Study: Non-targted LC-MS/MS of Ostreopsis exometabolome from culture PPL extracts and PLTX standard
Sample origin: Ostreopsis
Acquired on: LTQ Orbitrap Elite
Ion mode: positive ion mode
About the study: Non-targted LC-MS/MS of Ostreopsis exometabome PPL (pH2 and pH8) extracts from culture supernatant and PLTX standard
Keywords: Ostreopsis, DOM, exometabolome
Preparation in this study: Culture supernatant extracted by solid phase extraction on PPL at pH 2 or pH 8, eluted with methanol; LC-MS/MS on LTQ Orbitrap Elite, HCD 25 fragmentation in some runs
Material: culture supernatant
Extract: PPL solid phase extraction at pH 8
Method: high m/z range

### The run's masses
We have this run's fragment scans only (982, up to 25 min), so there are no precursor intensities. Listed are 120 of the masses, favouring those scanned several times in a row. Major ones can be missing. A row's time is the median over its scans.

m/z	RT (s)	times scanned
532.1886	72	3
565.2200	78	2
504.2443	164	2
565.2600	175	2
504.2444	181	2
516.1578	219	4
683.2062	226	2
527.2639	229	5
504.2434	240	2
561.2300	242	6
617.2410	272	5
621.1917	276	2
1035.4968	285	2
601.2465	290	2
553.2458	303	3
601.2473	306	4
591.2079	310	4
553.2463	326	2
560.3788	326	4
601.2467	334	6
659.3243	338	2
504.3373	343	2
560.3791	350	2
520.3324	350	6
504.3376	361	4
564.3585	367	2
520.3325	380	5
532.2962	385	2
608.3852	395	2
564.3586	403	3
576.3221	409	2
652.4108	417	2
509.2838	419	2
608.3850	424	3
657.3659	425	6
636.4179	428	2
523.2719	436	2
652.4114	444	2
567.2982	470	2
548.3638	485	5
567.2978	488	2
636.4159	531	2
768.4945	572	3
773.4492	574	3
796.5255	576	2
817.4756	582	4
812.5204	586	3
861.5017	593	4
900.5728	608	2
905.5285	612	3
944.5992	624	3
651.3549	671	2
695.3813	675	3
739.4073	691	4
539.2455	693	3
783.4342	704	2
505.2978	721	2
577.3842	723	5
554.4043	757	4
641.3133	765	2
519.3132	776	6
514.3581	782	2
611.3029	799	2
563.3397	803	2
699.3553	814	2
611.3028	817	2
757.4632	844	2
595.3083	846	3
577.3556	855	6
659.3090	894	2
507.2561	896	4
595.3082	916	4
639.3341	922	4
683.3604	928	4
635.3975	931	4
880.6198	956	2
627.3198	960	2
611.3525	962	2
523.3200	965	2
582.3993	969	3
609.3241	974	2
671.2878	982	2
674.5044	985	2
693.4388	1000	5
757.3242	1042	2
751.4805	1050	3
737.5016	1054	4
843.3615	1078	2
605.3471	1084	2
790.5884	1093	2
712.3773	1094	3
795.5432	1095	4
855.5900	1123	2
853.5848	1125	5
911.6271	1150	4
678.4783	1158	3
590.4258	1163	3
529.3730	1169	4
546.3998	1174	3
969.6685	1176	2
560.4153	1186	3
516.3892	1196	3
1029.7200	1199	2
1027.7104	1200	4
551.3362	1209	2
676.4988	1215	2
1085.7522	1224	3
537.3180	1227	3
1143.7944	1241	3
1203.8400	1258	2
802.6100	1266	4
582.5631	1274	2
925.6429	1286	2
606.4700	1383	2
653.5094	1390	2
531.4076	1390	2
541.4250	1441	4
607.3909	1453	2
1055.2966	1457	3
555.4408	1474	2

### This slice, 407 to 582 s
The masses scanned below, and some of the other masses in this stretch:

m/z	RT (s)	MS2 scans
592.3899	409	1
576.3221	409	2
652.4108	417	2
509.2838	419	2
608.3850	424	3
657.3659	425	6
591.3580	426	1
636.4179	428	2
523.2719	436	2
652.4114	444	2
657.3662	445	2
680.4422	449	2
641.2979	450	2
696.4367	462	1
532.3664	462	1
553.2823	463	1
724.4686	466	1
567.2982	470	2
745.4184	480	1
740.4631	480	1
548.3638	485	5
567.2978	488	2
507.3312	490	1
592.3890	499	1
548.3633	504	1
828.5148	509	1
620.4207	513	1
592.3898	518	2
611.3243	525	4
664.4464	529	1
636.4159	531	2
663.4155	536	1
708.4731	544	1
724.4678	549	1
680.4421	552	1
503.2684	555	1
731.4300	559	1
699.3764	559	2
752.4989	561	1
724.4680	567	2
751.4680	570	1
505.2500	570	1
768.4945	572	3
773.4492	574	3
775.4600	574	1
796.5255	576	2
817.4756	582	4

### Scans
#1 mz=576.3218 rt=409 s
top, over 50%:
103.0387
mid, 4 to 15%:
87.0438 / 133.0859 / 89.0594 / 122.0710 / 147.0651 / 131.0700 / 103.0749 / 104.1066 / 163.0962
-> Ion C24H50NO14+, likely [M+NH4]+ of C24H46O14; structure open. (p = 0.83).
Chance of each structure for C24H46O14 [M+NH4]+: COC(=O)CCOCCOCCOCCOCCOCCOCCOCCOCCOCCOCC(=O)O: 0.27; O=CCOCCOCCOCCOCCOCCOCCOCCOCCOCCOCCOCC(=O)O: 0.14; CC(=O)OCCOCCOCCOCCOCCOCCOCCOCCOCCOCCOCC(=O)O: 0.14; COC(=O)COCCOCCOCCOCCOCCOCCOCCOCCOCCOCC(=O)OC: 0.04; not listed: 0.41
Peak assignments: 87.0438 C4H7O2+; 89.0594 C4H9O2+; 103.0387 C4H7O3+; 103.0749 C5H11O2+; 131.0700 C6H11O3+; 133.0859 C6H13O3+; 147.0651 C6H11O4+; 163.0962 C7H15O4+

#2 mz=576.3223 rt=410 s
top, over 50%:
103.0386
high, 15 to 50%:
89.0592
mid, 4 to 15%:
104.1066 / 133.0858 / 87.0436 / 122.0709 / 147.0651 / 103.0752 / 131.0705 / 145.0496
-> Ion C24H50NO14+, likely [M+NH4]+ of C24H46O14; structure open. (p = 0.80). Class: Carboxylic acids and derivatives.
Chance of each structure for C24H46O14 [M+NH4]+: COC(=O)CCOCCOCCOCCOCCOCCOCCOCCOCCOCCOCC(=O)O: 0.27; O=CCOCCOCCOCCOCCOCCOCCOCCOCCOCCOCCOCC(=O)O: 0.14; CC(=O)OCCOCCOCCOCCOCCOCCOCCOCCOCCOCCOCC(=O)O: 0.14; COC(=O)COCCOCCOCCOCCOCCOCCOCCOCCOCCOCC(=O)OC: 0.04; not listed: 0.41
Peak assignments: 87.0436 C4H7O2+; 89.0592 C4H9O2+; 103.0386 C4H7O3+; 103.0752 C5H11O2+; 131.0705 C6H11O3+; 133.0858 C6H13O3+; 145.0496 C6H9O4+; 147.0651 C6H11O4+

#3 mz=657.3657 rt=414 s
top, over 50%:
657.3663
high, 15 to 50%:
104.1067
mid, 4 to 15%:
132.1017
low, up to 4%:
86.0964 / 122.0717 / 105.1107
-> Best ion formula, uncertain: C28H58NaO15+. Another ion of the same compound would help confirm this.

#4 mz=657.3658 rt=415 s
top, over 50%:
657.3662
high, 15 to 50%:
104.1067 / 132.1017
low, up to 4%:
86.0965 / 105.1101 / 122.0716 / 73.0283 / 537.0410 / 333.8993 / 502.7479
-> Best ion formula, uncertain: C28H58NaO15+. Another ion of the same compound would help confirm this.

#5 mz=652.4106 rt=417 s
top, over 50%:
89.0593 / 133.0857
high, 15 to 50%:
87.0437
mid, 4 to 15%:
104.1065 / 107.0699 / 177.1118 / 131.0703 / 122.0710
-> [M+NH4]+ of C28H58O15; probably HO-PEG14-OH, OCCOCCOCCOCCOCCOCCOCCOCCOCCOCCOCCOCCOCCOCCO or a near isomer. (p = 0.82). Class: Organooxygen compounds.
Chance of each structure for C28H58O15 [M+NH4]+: HO-PEG14-OH, OCCOCCOCCOCCOCCOCCOCCOCCOCCOCCOCCOCCOCCOCCO: 0.43; not listed: 0.57
Peak assignments: 87.0437 C4H7O2+; 89.0593 C4H9O2+; 107.0699 C4H11O3+; 131.0703 C6H11O3+; 133.0857 C6H13O3+; 177.1118 C8H17O4+

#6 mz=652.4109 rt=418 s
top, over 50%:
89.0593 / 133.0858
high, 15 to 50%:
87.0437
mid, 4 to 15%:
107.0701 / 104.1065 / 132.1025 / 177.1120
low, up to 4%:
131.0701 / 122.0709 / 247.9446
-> [M+NH4]+ of C28H58O15; probably HO-PEG14-OH, OCCOCCOCCOCCOCCOCCOCCOCCOCCOCCOCCOCCOCCOCCO or a near isomer. (p = 0.80).
Chance of each structure for C28H58O15 [M+NH4]+: HO-PEG14-OH, OCCOCCOCCOCCOCCOCCOCCOCCOCCOCCOCCOCCOCCOCCO: 0.42; not listed: 0.58
Peak assignments: 87.0437 C4H7O2+; 89.0593 C4H9O2+; 107.0701 C4H11O3+; 133.0858 C6H13O3+; 177.1120 C8H17O4+

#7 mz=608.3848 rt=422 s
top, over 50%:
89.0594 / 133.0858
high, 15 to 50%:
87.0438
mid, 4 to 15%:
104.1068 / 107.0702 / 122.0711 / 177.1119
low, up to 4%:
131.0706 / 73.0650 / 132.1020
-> [M+NH4]+ of C26H54O14; best candidate, uncertain: HO-PEG13-OH, OCCOCCOCCOCCOCCOCCOCCOCCOCCOCCOCCOCCOCCO. (p = 0.57).
Chance of each structure for C26H54O14 [M+NH4]+: HO-PEG13-OH, OCCOCCOCCOCCOCCOCCOCCOCCOCCOCCOCCOCCOCCO: 0.57; not listed: 0.43
Peak assignments: 87.0438 C4H7O2+; 89.0594 C4H9O2+; 107.0702 C4H11O3+; 133.0858 C6H13O3+; 177.1119 C8H17O4+

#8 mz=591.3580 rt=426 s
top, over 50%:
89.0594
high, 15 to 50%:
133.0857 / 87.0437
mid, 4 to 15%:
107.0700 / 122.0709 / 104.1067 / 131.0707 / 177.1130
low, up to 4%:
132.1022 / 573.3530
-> Elutes with scan 7, and together they fit one molecule, C26H54O14, as [M+NH4]+ there and [M+H]+ here. Formula C26H54O14, ion [M+H]+. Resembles HO-PEG13-OH (OCCOCCOCCOCCOCCOCCOCCOCCOCCOCCOCCOCCOCCO) but not peak for peak; possibly an isomer.
Peak assignments: 87.0437 C4H7O2+; 89.0594 C4H9O2+; 131.0707 C6H11O3+; 133.0857 C6H13O3+

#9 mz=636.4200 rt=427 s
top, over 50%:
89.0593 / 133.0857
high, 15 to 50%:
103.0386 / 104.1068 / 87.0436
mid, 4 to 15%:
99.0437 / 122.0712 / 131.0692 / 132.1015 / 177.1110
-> Ion formula C28H62NO14+; adduct and structure open. (p = 0.95). Class: Organooxygen compounds.
Peak assignments: 87.0436 C4H7O2+; 89.0593 C4H9O2+; 99.0437 C5H7O2+; 103.0386 C4H7O3+; 131.0692 C6H11O3+; 133.0857 C6H13O3+; 177.1110 C8H17O4+

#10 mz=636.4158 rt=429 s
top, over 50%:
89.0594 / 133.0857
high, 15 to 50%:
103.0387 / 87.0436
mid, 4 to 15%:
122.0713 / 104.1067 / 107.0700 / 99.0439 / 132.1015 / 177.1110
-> Ion C28H62NO14+, likely [M+NH4]+ of C28H58O14; structure open. (p = 0.90). Class: Organooxygen compounds.
Chance of each structure for C28H58O14 [M+NH4]+: CCOCCOCCOCCOCCOCCOCCOCCOCCOCCOCCOCCOCCOCCO: 0.19; OCCOCCOCCOCCOCCOCCOCCCCOCCOCCOCCOCCOCCOCCO (in silico): 0.13; not listed: 0.68
Peak assignments: 87.0436 C4H7O2+; 89.0594 C4H9O2+; 99.0439 C5H7O2+; 103.0387 C4H7O3+; 107.0700 C4H11O3+; 133.0857 C6H13O3+; 177.1110 C8H17O4+

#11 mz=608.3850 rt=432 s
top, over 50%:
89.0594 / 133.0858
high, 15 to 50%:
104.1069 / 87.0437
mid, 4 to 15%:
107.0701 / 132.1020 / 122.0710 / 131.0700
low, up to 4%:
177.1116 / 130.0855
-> Ion formula C26H58NO14+; adduct and structure open. (p = 0.99).
Peak assignments: 87.0437 C4H7O2+; 89.0594 C4H9O2+; 107.0701 C4H11O3+; 131.0700 C6H11O3+; 133.0858 C6H13O3+

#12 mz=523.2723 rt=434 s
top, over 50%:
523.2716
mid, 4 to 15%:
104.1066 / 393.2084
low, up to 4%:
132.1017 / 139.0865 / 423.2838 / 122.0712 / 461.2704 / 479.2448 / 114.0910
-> Low-mass fragments fit 139.0865 C7H11N2O+, 132.1017 C6H14NO2+, 104.1066 C5H14NO+. Possible markers: 104.1066 (choline). Formula: undetermined. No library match.

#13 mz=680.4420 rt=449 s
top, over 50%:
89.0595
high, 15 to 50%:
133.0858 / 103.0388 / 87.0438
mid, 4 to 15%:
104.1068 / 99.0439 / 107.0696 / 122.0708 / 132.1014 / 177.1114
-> [M+NH4]+ of C30H62O15; a weak lead is OCCOCCOCCOCCOCCOCCOCCCCOCCOCCOCCOCCOCCOCCOCCO or something close to it. (p = 0.51).
Peak assignments: 87.0438 C4H7O2+; 89.0595 C4H9O2+; 99.0439 C5H7O2+; 103.0388 C4H7O3+; 107.0696 C4H11O3+; 133.0858 C6H13O3+; 177.1114 C8H17O4+

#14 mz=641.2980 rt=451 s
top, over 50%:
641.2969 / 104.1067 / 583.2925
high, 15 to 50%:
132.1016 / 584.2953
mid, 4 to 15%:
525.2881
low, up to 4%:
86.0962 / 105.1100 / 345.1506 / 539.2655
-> Low-mass fragments fit 132.1016 C6H14NO2+, 104.1067 C5H14NO+, 86.0962 C5H12N+. Possible markers: 104.1067 (choline). Formula: undetermined. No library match.

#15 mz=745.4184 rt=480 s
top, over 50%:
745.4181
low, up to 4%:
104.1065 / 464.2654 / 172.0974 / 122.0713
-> Best ion formula, uncertain: C32H66NaO17+. Another ion of the same compound would help confirm this.

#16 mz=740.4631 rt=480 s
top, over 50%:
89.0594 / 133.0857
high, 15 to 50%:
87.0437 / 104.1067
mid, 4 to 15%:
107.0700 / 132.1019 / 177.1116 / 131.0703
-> Likely HO-PEG16-OH, OCCOCCOCCOCCOCCOCCOCCOCCOCCOCCOCCOCCOCCOCCOCCOCCO (C32H66O17, [M+NH4]+). (p = 0.83).
Chance of each structure for C32H66O17 [M+NH4]+: HO-PEG16-OH, OCCOCCOCCOCCOCCOCCOCCOCCOCCOCCOCCOCCOCCOCCOCCOCCO: 0.83; not listed: 0.17
Peak assignments: 87.0437 C4H7O2+; 89.0594 C4H9O2+ (*CCOCCO); 107.0700 C4H11O3+ (*OCCOCCO); 131.0703 C6H11O3+; 133.0857 C6H13O3+ (*CCOCCOCCO); 177.1116 C8H17O4+ (*CCOCCOCCOCCO)

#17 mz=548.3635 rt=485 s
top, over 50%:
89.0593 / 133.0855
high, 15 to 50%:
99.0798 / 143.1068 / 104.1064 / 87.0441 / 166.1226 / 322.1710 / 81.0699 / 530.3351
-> Ion formula C24H54NO12+; adduct and structure open. (p = 0.97).
Peak assignments: 81.0699 C6H9+; 87.0441 C4H7O2+; 89.0593 C4H9O2+; 99.0798 C6H11O+; 133.0855 C6H13O3+; 143.1068 C8H15O2+; 166.1226 C10H16NO+

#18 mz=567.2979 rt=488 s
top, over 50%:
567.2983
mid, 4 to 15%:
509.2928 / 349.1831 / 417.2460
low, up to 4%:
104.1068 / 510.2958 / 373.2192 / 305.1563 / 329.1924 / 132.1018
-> Low-mass fragments fit 132.1018 C6H14NO2+, 104.1068 C5H14NO+. Possible markers: 104.1068 (choline). Formula: undetermined. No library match.

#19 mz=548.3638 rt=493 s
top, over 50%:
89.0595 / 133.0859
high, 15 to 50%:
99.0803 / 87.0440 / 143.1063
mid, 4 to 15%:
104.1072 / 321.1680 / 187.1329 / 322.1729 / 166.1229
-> Ion C24H54NO12+, likely [M+NH4]+ of C24H50O12; structure open. (p = 0.92).
Chance of each structure for C24H50O12 [M+NH4]+: CCC(COCCOCCOCCO)(COCCOCCOCCO)COCCOCCOCCO: 0.11; CCC(O)COCCOCCOCCOCCOCCOCCOCCOCCOCCOCCO: 0.05; OCCOCCOCCOCCOCCOCCCCC(O)COCCOCCOCCOCCO (in silico): 0.04; OCCOCCOCCOCCOCCOCCCCOCCOCCOCCOCCOCCO (in silico): 0.03; not listed: 0.77
Peak assignments: 87.0440 C4H7O2+; 89.0595 C4H9O2+; 99.0803 C6H11O+; 133.0859 C6H13O3+; 143.1063 C8H15O2+; 166.1229 C10H16NO+; 187.1329 C10H19O3+

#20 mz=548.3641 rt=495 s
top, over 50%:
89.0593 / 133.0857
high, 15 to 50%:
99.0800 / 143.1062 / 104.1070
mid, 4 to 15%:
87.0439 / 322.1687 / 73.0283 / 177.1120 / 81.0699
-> Ion C24H54NO12+, likely [M+NH4]+ of C24H50O12; structure open. (p = 0.92).
Chance of each structure for C24H50O12 [M+NH4]+: CCC(COCCOCCOCCO)(COCCOCCOCCO)COCCOCCOCCO: 0.11; CCC(O)COCCOCCOCCOCCOCCOCCOCCOCCOCCOCCO: 0.05; OCCOCCOCCOCCOCCOCCCCC(O)COCCOCCOCCOCCO (in silico): 0.04; OCCOCCOCCOCCOCCOCCCCOCCOCCOCCOCCOCCO (in silico): 0.03; not listed: 0.77
Peak assignments: 73.0283 C3H5O2+; 81.0699 C6H9+; 87.0439 C4H7O2+; 89.0593 C4H9O2+; 99.0800 C6H11O+; 133.0857 C6H13O3+; 143.1062 C8H15O2+; 177.1120 C8H17O4+

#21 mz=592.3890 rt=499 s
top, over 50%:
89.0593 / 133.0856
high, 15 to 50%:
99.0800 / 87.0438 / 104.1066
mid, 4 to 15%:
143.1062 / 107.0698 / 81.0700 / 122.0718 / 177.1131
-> Ion C26H58NO13+, likely [M+NH4]+ of C26H54O13; structure open. (p = 0.94).
Peak assignments: 81.0700 C6H9+; 87.0438 C4H7O2+; 89.0593 C4H9O2+; 99.0800 C6H11O+; 107.0698 C4H11O3+; 133.0856 C6H13O3+; 143.1062 C8H15O2+

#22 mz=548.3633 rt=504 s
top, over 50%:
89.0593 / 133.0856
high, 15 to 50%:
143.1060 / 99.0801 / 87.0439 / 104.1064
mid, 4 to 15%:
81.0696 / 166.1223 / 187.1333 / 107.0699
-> Ion C24H54NO12+, likely [M+NH4]+ of C24H50O12; structure open. (p = 0.94).
Peak assignments: 81.0696 C6H9+; 87.0439 C4H7O2+; 89.0593 C4H9O2+; 99.0801 C6H11O+; 107.0699 C4H11O3+; 133.0856 C6H13O3+; 143.1060 C8H15O2+; 166.1223 C10H16NO+; 187.1333 C10H19O3+

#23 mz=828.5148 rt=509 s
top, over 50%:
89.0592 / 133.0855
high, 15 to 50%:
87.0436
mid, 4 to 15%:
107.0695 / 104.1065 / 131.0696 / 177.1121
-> [M+NH4]+ of C36H74O19; best candidate, uncertain: OCCOCCOCCOCCOCCOCCOCCOCCOCCOCCOCCOCCOCCOCCOCCOCCOCCOCCO. (p = 0.70).
Chance of each structure for C36H74O19 [M+NH4]+: OCCOCCOCCOCCOCCOCCOCCOCCOCCOCCOCCOCCOCCOCCOCCOCCOCCOCCO: 0.70; not listed: 0.30
Peak assignments: 87.0436 C4H7O2+; 89.0592 C4H9O2+; 107.0695 C4H11O3+; 131.0696 C6H11O3+; 133.0855 C6H13O3+; 177.1121 C8H17O4+

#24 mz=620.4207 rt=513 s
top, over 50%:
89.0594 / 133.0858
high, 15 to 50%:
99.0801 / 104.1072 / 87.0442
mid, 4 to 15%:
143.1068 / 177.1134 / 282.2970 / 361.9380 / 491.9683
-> Ion C28H62NO13+, likely [M+NH4]+ of C28H58O13; structure open. (p = 0.89).
Chance of each structure for C28H58O13 [M+NH4]+: CCCCOCCOCCOCCOCCOCCOCCOCCOCCOCCOCCOCCOCCO: 0.10; OCCOCCOCCOCCOCCOCCCCOCCCCOCCOCCOCCOCCOCCO: 0.04; not listed: 0.86
Peak assignments: 87.0442 C4H7O2+; 89.0594 C4H9O2+; 99.0801 C6H11O+; 133.0858 C6H13O3+; 143.1068 C8H15O2+

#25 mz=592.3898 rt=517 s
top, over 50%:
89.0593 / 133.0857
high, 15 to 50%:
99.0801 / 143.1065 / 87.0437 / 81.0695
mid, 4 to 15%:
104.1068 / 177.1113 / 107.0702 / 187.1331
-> Ion C26H58NO13+, likely [M+NH4]+ of C26H54O13; structure open. (p = 0.95). Class: Organooxygen compounds.
Peak assignments: 81.0695 C6H9+; 87.0437 C4H7O2+; 89.0593 C4H9O2+; 99.0801 C6H11O+; 107.0702 C4H11O3+; 133.0857 C6H13O3+; 143.1065 C8H15O2+; 177.1113 C8H17O4+; 187.1331 C10H19O3+

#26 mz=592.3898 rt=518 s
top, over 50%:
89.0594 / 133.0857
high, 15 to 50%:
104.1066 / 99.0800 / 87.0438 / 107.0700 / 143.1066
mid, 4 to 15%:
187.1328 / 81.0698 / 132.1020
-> Ion formula C26H58NO13+; adduct and structure open. (p = 0.99).
Peak assignments: 81.0698 C6H9+; 87.0438 C4H7O2+; 89.0594 C4H9O2+; 99.0800 C6H11O+; 107.0700 C4H11O3+; 133.0857 C6H13O3+; 143.1066 C8H15O2+; 187.1328 C10H19O3+

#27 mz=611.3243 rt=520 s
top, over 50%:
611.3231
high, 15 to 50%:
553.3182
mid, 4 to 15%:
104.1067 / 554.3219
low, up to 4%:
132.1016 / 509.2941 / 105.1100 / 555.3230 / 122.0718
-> Low-mass fragments fit 132.1016 C6H14NO2+, 104.1067 C5H14NO+. Possible markers: 104.1067 (choline). Formula: undetermined. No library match.

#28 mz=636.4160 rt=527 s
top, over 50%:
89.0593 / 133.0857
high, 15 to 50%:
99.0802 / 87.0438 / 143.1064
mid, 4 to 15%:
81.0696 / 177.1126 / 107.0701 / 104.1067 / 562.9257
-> Ion C28H62NO14+, likely [M+NH4]+ of C28H58O14; structure open. (p = 0.94).
Peak assignments: 81.0696 C6H9+; 87.0438 C4H7O2+; 89.0593 C4H9O2+; 99.0802 C6H11O+; 107.0701 C4H11O3+; 133.0857 C6H13O3+; 143.1064 C8H15O2+; 177.1126 C8H17O4+

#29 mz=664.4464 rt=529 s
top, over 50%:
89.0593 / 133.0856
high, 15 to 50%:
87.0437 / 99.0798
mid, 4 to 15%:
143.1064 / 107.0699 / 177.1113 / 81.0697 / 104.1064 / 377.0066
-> Ion C30H66NO14+, likely [M+NH4]+ of C30H62O14; structure open. (p = 0.93).
Chance of each structure for C30H62O14 [M+NH4]+: CC(C)COCCOCCOCCOCCOCCOCCOCCOCCOCCOCCOCCOCCOCCO: 0.07; CCCCOCCOCCOCCOCCOCCOCCOCCOCCOCCOCCOCCOCCOCCO (in silico): 0.03; not listed: 0.90
Peak assignments: 81.0697 C6H9+; 87.0437 C4H7O2+; 89.0593 C4H9O2+; 99.0798 C6H11O+; 107.0699 C4H11O3+; 133.0856 C6H13O3+; 143.1064 C8H15O2+; 177.1113 C8H17O4+

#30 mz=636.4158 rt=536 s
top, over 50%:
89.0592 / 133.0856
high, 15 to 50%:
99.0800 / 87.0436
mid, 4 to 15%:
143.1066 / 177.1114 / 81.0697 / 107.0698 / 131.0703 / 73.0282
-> Ion C28H62NO14+, likely [M+NH4]+ of C28H58O14; structure open. (p = 0.97).
Peak assignments: 73.0282 C3H5O2+; 81.0697 C6H9+; 87.0436 C4H7O2+; 89.0592 C4H9O2+; 99.0800 C6H11O+; 107.0698 C4H11O3+; 131.0703 C6H11O3+; 133.0856 C6H13O3+; 143.1066 C8H15O2+; 177.1114 C8H17O4+

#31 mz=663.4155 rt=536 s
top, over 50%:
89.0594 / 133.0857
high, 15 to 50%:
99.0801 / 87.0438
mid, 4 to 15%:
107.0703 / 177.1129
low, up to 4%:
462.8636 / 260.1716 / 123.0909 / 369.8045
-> Ion C30H63O15+, likely [M+H]+ of C30H62O15; structure open. (p = 0.73).
Peak assignments: 87.0438 C4H7O2+; 89.0594 C4H9O2+; 99.0801 C6H11O+; 107.0703 C4H11O3+; 133.0857 C6H13O3+

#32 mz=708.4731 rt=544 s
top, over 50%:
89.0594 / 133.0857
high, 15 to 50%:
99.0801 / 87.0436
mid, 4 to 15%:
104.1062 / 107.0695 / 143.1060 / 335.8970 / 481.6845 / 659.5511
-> Ion C32H70NO15+, likely [M+NH4]+ of C32H66O15; structure open. (p = 0.84).
Chance of each structure for C32H66O15 [M+NH4]+: CCCCOCCOCCOCCOCCOCCOCCOCCOCCOCCOCCOCCOCCOCCOCCO: 0.33; not listed: 0.67
Peak assignments: 87.0436 C4H7O2+; 89.0594 C4H9O2+; 99.0801 C6H11O+; 107.0695 C4H11O3+; 133.0857 C6H13O3+; 143.1060 C8H15O2+

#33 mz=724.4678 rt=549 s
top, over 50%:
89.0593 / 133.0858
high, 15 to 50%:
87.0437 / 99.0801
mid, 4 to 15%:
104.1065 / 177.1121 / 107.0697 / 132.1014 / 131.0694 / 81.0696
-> Ion C32H70NO16+, likely [M+NH4]+ of C32H66O16; structure open. (p = 0.76).
Peak assignments: 81.0696 C6H9+; 87.0437 C4H7O2+; 89.0593 C4H9O2+; 99.0801 C6H11O+; 107.0697 C4H11O3+; 131.0694 C6H11O3+; 133.0858 C6H13O3+; 177.1121 C8H17O4+

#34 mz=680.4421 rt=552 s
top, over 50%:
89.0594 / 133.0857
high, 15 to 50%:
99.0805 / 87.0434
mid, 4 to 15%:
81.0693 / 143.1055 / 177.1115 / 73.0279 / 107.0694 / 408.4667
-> [M+NH4]+ of C30H62O15; a weak lead is OCCOCCOCCOCCOCCOCCOCCCCOCCOCCOCCOCCOCCOCCOCCO or something close to it. (p = 0.51).
Peak assignments: 73.0279 C3H5O2+; 81.0693 C6H9+; 87.0434 C4H7O2+; 89.0594 C4H9O2+; 99.0805 C6H11O+; 107.0694 C4H11O3+; 133.0857 C6H13O3+; 143.1055 C8H15O2+; 177.1115 C8H17O4+

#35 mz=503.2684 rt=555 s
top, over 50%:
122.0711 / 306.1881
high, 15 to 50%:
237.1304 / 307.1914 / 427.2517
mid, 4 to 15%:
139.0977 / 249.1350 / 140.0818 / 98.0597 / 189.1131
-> Low-mass fragments fit 122.0711 C6H8N3+. Tentative formulas, best first: C26H39N4O4S+, score 0.09. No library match.

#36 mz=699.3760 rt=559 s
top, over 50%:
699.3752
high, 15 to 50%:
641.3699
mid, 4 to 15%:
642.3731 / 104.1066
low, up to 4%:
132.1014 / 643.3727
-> Tentative formulas, best first: C43H50F3N2O3+, score 0.84. The first would be C43H49F3N2O3 as [M+H]+. Assuming C43H50F3N2O3+: fragments: 641.3699 C41H48F3N2O+, 132.1014 C6H14NO2+, 104.1066 C5H14NO+. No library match.

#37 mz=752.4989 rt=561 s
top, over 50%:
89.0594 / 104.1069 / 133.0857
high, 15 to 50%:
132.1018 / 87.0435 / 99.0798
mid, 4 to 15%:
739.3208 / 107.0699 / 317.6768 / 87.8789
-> Low-mass fragments fit 133.0857 C6H13O3+, 132.1018 C6H14NO2+, 107.0699 C4H11O3+, 104.1069 C5H14NO+, 89.0594 C4H9O2+, 87.0435 C4H7O2+. Possible markers: 133.0857 (polyethylene glycol unit), 104.1069 (choline), 89.0594 (polyethylene glycol unit). Tentative formulas, best first: C38H74NO11S+, score 0.31. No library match.

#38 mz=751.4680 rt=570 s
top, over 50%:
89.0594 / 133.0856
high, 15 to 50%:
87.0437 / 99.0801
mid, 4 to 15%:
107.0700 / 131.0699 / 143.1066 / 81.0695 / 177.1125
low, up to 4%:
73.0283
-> Best ion formula, uncertain: C34H71O17+. Another ion of the same compound would help confirm this. (p = 0.89).
Peak assignments: 81.0695 C6H9+; 87.0437 C4H7O2+; 89.0594 C4H9O2+; 99.0801 C6H11O+; 107.0700 C4H11O3+; 131.0699 C6H11O3+; 133.0856 C6H13O3+; 143.1066 C8H15O2+; 177.1125 C8H17O4+

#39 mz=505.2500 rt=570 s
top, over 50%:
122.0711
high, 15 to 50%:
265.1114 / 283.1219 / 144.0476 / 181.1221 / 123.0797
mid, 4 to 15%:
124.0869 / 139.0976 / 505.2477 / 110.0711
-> Low-mass fragments fit 139.0976 C6H11N4+, 122.0711 C6H8N3+, 110.0711 C5H8N3+. Formula: undetermined. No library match.

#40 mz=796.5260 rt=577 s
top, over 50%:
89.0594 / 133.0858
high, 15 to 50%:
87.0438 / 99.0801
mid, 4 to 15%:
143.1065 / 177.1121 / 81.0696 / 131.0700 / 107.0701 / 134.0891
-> Best ion formula, uncertain: C36H78NO17+. (p = 0.59).
Peak assignments: 81.0696 C6H9+; 87.0438 C4H7O2+; 89.0594 C4H9O2+; 99.0801 C6H11O+; 107.0701 C4H11O3+; 131.0700 C6H11O3+; 133.0858 C6H13O3+; 143.1065 C8H15O2+; 177.1121 C8H17O4+

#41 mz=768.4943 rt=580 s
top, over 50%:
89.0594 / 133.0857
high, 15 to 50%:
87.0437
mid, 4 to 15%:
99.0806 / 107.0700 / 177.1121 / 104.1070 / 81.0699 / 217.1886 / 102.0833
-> Ion C34H74NO17+, likely [M+NH4]+ of C34H70O17; structure open. (p = 0.89).
Chance of each structure for C34H70O17 [M+NH4]+: CCC(CO)(COCCOCCOCCOCCOCCOCCOCCO)COCCOCCOCCOCCOCCOCCOCCO (in silico): 0.07; CCC(COCCOCCOCCOCCO)(COCCOCCOCCOCCOCCO)COCCOCCOCCOCCOCCO (in silico): 0.04; not listed: 0.89
Peak assignments: 81.0699 C6H9+; 87.0437 C4H7O2+; 89.0594 C4H9O2+; 99.0806 C6H11O+; 107.0700 C4H11O3+; 133.0857 C6H13O3+; 177.1121 C8H17O4+

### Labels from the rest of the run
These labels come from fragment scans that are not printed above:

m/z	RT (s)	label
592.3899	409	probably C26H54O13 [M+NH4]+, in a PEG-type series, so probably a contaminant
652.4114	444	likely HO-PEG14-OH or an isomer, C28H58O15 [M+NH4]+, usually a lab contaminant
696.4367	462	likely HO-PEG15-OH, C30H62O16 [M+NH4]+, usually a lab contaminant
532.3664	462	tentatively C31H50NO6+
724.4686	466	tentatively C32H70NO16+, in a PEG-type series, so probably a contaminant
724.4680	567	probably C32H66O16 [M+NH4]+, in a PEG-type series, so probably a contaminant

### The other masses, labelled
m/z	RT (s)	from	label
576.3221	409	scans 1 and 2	probably C24H46O14 [M+NH4]+
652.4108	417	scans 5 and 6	likely HO-PEG14-OH or an isomer, C28H58O15 [M+NH4]+, usually a lab contaminant
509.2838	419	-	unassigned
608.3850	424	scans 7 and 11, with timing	probably [M+NH4]+ of the molecule that gives 591.3580 (tentatively HO-PEG13-OH or an isomer), usually a lab contaminant
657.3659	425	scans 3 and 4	tentatively C28H58NaO15+
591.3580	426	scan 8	tentatively HO-PEG13-OH or an isomer, C26H54O14 [M+H]+, usually a lab contaminant
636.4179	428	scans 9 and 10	probably C28H58O14 [M+NH4]+, in a PEG-type series, so probably a contaminant
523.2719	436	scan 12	unassigned
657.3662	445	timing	probably [M+Na]+ of the molecule that gives 652.4114 (likely HO-PEG14-OH or an isomer), usually a lab contaminant
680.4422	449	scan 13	tentatively OCCOCCOCCOCCOCCOCCOCCCCOCCOCCOCCOCCOCCOCCOCCO or an isomer, C30H62O15 [M+NH4]+, usually a lab contaminant
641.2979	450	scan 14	unassigned
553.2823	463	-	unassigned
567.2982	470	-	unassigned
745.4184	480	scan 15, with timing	probably [M+Na]+ of the molecule that gives 740.4631 (likely HO-PEG16-OH), usually a lab contaminant
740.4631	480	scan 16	likely HO-PEG16-OH, C32H66O17 [M+NH4]+, usually a lab contaminant
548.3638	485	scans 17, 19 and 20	probably C24H50O12 [M+NH4]+, in a PEG-type series, so probably a contaminant
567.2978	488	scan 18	unassigned
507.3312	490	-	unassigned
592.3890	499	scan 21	probably C26H54O13 [M+NH4]+, in a PEG-type series, so probably a contaminant
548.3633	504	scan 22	probably C24H50O12 [M+NH4]+, in a PEG-type series, so probably a contaminant
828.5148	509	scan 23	tentatively OCCOCCOCCOCCOCCOCCOCCOCCOCCOCCOCCOCCOCCOCCOCCOCCOCCOCCO, C36H74O19 [M+NH4]+, usually a lab contaminant
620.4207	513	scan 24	probably C28H58O13 [M+NH4]+, in a PEG-type series, so probably a contaminant
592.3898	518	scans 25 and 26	probably C26H54O13 [M+NH4]+, in a PEG-type series, so probably a contaminant
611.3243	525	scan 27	unassigned
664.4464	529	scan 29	probably C30H62O14 [M+NH4]+, in a PEG-type series, so probably a contaminant
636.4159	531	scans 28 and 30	probably C28H58O14 [M+NH4]+, in a PEG-type series, so probably a contaminant
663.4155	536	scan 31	probably C30H62O15 [M+H]+
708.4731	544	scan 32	probably C32H66O15 [M+NH4]+, in a PEG-type series, so probably a contaminant
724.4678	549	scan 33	probably C32H66O16 [M+NH4]+, in a PEG-type series, so probably a contaminant
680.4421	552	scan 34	tentatively OCCOCCOCCOCCOCCOCCOCCCCOCCOCCOCCOCCOCCOCCOCCO or an isomer, C30H62O15 [M+NH4]+, usually a lab contaminant
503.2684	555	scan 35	unassigned
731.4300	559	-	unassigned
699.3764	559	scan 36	unassigned
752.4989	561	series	probably a PEG-type polymer or detergent, in a series 44.026 Da apart in neutral mass
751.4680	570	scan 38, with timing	probably [M+H]+ of the molecule that gives 768.4945 (C34H70O17), in a PEG-type series, so probably a contaminant
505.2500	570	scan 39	unassigned
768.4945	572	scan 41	probably C34H70O17 [M+NH4]+, in a PEG-type series, so probably a contaminant
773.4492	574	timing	probably [M+Na]+ of the molecule that gives 768.4945 (C34H70O17), in a PEG-type series, so probably a contaminant
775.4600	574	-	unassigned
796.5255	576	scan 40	tentatively C36H78NO17+, in a PEG-type series, so probably a contaminant
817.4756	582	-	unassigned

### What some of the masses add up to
- At 426 s, 2 masses probably come from one molecule, tentatively HO-PEG13-OH or an isomer (C26H54O14), usually a lab contaminant: 591.3580 [M+H]+ and 608.3850 [M+NH4]+.
- At 444 s, 2 masses probably come from one molecule, likely HO-PEG14-OH or an isomer (C28H58O15), usually a lab contaminant: 652.4114 [M+NH4]+ and 657.3662 [M+Na]+.
- At 480 s, 2 masses probably come from one molecule, likely HO-PEG16-OH (C32H66O17), usually a lab contaminant: 740.4631 [M+NH4]+ and 745.4184 [M+Na]+.
- At 572 s, 3 masses probably come from one molecule, C34H70O17, in a PEG-type series, so probably a contaminant: 768.4945 [M+NH4]+, 751.4680 [M+H]+ and 773.4492 [M+Na]+.